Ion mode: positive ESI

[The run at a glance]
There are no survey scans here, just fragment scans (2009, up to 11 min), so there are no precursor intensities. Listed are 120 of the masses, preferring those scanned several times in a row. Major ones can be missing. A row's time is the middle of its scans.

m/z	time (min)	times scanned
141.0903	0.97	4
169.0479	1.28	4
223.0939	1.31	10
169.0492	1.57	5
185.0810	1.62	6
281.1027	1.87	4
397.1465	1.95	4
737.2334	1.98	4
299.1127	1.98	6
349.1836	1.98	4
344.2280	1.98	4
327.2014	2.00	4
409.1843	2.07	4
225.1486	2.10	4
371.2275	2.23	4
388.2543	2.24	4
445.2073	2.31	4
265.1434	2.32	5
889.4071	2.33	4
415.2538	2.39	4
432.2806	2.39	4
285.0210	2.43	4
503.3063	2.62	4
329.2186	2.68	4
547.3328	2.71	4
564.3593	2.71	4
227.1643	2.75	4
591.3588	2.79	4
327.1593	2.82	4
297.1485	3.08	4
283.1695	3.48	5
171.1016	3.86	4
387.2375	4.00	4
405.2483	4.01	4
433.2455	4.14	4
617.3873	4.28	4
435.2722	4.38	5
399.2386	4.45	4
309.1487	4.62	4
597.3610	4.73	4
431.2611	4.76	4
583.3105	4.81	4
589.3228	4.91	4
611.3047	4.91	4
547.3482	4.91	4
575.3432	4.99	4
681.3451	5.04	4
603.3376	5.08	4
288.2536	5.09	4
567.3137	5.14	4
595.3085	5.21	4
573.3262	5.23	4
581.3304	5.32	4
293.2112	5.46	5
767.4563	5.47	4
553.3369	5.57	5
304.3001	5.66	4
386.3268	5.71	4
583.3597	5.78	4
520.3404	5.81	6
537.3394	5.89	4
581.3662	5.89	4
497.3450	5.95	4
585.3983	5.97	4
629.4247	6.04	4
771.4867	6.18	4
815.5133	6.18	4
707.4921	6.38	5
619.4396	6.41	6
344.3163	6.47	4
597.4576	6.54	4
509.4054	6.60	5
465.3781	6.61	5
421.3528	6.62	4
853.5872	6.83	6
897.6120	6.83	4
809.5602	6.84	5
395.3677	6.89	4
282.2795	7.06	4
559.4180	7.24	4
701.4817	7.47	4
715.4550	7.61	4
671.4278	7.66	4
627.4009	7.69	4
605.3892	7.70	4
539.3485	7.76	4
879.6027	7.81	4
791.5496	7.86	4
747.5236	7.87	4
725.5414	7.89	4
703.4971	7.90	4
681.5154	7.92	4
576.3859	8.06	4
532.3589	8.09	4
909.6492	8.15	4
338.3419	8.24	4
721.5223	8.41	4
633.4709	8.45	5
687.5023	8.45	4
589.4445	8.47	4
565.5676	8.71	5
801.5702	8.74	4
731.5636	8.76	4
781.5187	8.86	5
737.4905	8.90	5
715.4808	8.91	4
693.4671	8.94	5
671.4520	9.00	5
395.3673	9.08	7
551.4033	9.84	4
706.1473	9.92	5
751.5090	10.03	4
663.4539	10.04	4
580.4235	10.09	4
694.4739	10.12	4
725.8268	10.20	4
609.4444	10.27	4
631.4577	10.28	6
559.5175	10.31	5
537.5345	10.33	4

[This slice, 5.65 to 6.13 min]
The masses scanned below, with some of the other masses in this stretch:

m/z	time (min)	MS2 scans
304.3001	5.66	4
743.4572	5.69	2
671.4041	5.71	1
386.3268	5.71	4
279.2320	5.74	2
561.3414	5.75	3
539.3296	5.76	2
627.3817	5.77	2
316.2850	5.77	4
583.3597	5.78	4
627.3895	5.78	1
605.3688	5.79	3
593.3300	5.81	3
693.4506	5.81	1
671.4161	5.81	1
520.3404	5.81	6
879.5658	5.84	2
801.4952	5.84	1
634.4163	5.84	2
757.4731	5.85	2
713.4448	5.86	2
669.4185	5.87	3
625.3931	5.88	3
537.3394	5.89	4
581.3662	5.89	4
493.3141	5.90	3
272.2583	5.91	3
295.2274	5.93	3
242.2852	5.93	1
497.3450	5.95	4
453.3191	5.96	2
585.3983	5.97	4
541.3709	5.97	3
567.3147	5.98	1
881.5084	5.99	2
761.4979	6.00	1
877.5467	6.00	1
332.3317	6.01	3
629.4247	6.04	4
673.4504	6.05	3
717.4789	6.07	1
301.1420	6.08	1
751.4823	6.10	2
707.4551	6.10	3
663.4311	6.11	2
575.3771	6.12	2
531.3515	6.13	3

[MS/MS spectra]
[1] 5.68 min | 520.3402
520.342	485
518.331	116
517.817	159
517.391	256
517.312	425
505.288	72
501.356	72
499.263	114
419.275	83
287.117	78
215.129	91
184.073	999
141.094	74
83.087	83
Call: A weak lead: LPC 18:2, C26H50NO7P, [M+H]+.

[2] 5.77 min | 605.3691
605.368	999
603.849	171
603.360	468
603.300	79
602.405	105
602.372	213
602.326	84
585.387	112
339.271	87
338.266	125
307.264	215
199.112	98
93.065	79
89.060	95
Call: Ion formula probably C34H53O9+. This scan alone may not settle the call.

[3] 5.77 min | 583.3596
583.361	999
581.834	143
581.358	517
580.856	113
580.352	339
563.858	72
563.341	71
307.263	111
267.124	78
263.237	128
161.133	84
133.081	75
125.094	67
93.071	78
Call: Ion formula probably C33H52NaO7+. This scan alone may not settle the call.

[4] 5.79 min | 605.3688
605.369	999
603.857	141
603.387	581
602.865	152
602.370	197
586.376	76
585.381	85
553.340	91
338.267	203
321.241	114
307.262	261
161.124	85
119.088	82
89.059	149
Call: Ion formula probably C34H53O9+. This scan alone may not settle the call.

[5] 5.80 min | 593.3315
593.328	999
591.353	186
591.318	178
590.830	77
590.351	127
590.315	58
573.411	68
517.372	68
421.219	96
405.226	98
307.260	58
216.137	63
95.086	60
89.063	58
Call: Ion formula probably C30H50NaO10+. This ion alone may not settle the call.

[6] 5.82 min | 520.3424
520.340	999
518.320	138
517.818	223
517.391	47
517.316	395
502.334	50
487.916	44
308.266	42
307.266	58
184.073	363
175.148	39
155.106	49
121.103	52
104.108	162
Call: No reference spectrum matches. No formula scored well. Small ions: 155.106 C9H15O2+.

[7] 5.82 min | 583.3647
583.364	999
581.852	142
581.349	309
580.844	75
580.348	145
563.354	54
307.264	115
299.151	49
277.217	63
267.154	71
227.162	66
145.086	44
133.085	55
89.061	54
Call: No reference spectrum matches. No formula scored well. Small ions: 145.086 C7H13O3+.

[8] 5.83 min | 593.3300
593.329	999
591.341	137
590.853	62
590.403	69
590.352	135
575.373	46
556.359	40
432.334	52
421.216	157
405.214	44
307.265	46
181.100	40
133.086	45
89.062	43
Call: Ion formula probably C30H50NaO10+. This ion alone may not settle the call.

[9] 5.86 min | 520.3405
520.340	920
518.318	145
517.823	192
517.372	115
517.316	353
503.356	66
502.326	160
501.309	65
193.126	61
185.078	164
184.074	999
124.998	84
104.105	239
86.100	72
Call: Probably LPC 18:2, C26H50NO7P, as [M+H]+.

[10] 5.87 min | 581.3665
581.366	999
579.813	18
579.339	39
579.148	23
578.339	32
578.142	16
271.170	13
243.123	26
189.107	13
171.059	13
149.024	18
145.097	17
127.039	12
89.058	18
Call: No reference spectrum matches. No formula scored well. Small ions: 145.097 C6H13N2O2+, 127.039 C6H7O3+.

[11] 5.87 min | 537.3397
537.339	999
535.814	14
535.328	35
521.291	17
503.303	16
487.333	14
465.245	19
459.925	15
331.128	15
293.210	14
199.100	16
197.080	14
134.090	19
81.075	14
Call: Ion formula probably C28H50NaO8+.

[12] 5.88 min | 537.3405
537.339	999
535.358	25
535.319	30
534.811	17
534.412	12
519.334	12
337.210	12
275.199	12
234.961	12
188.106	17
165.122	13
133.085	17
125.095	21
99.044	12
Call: Ion formula probably C30H49O8+. This scan alone may not settle the call.

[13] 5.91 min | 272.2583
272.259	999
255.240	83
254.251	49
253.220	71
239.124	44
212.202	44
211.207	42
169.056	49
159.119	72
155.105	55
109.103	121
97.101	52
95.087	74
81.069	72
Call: Ion formula probably C16H34NO2+.

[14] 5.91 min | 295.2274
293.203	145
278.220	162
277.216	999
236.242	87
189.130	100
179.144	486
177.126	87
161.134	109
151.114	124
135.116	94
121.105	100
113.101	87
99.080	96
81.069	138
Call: A weak lead: FA 18:3;O, C18H30O3, [M+H]+.

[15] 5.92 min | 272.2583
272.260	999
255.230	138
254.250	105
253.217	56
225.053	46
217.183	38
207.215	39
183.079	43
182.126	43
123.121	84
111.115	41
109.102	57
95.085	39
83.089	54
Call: Composition C16H34NO2+; not identified further.

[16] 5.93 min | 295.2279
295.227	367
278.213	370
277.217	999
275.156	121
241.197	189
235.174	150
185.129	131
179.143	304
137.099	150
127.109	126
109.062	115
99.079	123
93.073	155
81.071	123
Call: Composition C18H31O3+; not identified further. This scan alone may not settle the call.

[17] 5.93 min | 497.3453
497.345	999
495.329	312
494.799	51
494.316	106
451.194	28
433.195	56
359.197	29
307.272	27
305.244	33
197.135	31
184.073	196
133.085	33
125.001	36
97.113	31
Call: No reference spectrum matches. No formula scored well.

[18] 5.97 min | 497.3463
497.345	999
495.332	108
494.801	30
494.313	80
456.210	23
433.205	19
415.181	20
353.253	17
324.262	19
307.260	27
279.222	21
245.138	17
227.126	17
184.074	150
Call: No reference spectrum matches. No formula scored well.

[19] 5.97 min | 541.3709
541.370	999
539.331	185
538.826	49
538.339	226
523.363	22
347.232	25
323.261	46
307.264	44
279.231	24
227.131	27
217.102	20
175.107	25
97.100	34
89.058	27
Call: Ion formula probably C28H54NaO8+. The call may need more than this one scan.

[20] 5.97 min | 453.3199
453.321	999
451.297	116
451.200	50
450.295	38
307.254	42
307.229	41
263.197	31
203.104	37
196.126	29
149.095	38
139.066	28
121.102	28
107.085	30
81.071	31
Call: Ion formula probably C24H46NaO6+. This scan alone may not settle the call.

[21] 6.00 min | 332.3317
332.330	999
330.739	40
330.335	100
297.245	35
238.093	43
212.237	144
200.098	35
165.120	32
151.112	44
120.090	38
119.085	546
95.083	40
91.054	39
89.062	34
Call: Ion formula probably C23H42N+.
Peak assignments:
- 91.054: C7H7+
- 119.085: C9H11+
- 212.237: C14H30N+
- 332.330: precursor

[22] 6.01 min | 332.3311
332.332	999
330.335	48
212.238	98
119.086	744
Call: Ion formula probably C23H42N+. This scan alone may not settle the call.
Peak assignments:
- 119.086: C9H11+
- 212.238: C14H30N+
- 332.332: precursor

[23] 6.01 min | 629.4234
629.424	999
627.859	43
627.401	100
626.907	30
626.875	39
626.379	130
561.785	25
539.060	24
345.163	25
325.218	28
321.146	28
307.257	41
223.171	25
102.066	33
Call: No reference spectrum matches. No formula scored well. Small ions: 102.066 C3H8N3O+.

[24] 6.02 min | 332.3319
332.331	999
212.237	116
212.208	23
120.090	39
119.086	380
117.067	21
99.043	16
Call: Ion formula probably C23H42N+. This scan alone may not settle the call.
Peak assignments:
- 119.086: C9H11+
- 212.237: C14H30N+
- 332.331: precursor

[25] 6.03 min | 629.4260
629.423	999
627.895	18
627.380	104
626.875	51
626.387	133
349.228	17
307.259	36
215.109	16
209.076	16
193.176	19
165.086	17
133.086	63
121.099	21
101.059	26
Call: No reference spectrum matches. No formula scored well. Small ions: 133.086 C6H13O3+, 101.059 C5H9O2+. Often a marker: 133.086 (polyethylene glycol unit); isomers are possible.

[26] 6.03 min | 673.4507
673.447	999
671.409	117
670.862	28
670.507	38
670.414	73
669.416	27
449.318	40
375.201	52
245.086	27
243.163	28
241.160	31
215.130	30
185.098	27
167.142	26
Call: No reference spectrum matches. No formula scored well.

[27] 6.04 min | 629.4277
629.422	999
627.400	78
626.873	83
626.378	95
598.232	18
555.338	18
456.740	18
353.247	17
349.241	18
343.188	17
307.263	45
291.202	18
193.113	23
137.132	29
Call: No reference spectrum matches. No formula scored well. Small ions: 137.132 C10H17+.

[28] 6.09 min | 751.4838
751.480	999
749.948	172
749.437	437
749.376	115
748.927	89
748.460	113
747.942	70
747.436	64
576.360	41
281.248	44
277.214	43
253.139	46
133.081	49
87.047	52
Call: Ion formula probably C36H72NaO14+. This scan alone may not settle the call.

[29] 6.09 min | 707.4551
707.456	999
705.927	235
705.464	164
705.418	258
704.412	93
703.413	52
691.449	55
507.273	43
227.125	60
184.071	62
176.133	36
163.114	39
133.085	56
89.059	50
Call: Ion formula probably C34H68NaO13+. This scan alone may not settle the call.

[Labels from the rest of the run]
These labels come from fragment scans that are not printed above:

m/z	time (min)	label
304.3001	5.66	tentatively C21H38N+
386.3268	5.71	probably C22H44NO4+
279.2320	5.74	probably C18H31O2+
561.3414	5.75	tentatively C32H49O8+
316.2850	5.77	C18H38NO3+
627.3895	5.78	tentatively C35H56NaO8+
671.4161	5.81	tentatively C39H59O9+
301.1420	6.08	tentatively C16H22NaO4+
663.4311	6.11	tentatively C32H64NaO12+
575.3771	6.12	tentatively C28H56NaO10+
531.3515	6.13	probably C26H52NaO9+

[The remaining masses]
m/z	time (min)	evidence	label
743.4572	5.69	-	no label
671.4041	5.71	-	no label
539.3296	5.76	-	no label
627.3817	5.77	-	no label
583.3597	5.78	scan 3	tentatively C33H52NaO7+
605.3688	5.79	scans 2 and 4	tentatively C34H53O9+
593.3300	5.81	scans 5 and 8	tentatively C30H50NaO10+
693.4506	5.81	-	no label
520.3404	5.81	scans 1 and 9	likely LPC 18:2, C26H50NO7P [M+H]+
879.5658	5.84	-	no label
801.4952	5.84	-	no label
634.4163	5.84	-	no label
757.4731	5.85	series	likely a PEG-type polymer or detergent, one of a series with steps of C2H4O
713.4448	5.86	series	likely a PEG-type polymer or detergent, one of a series with steps of C2H4O
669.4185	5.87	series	likely a PEG-type polymer or detergent, one of a series with steps of C2H4O
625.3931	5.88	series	likely a PEG-type polymer or detergent, one of a series with steps of C2H4O
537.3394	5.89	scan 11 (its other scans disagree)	tentatively C28H50NaO8+, in a PEG-type series, so probably a contaminant
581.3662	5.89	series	likely a PEG-type polymer or detergent, one of a series with steps of C2H4O
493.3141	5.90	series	likely a PEG-type polymer or detergent, one of a series with steps of C2H4O
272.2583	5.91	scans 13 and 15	tentatively C16H34NO2+
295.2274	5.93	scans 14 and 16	tentatively FA 18:3;O, C18H30O3 [M+H]+
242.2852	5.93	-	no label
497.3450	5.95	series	likely a PEG-type polymer or detergent, one of a series with steps of C2H4O
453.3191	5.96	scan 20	tentatively C24H46NaO6+, in a PEG-type series, so probably a contaminant
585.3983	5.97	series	likely a PEG-type polymer or detergent, one of a series with steps of C2H4O
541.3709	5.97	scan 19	tentatively C28H54NaO8+, in a PEG-type series, so probably a contaminant
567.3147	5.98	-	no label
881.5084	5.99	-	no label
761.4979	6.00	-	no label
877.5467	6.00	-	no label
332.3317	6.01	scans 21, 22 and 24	tentatively C23H42N+
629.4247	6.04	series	likely a PEG-type polymer or detergent, one of a series with steps of C2H4O
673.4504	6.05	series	likely a PEG-type polymer or detergent, one of a series with steps of C2H4O
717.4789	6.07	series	likely a PEG-type polymer or detergent, one of a series with steps of C2H4O
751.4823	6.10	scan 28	tentatively C36H72NaO14+
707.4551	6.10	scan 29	tentatively C34H68NaO13+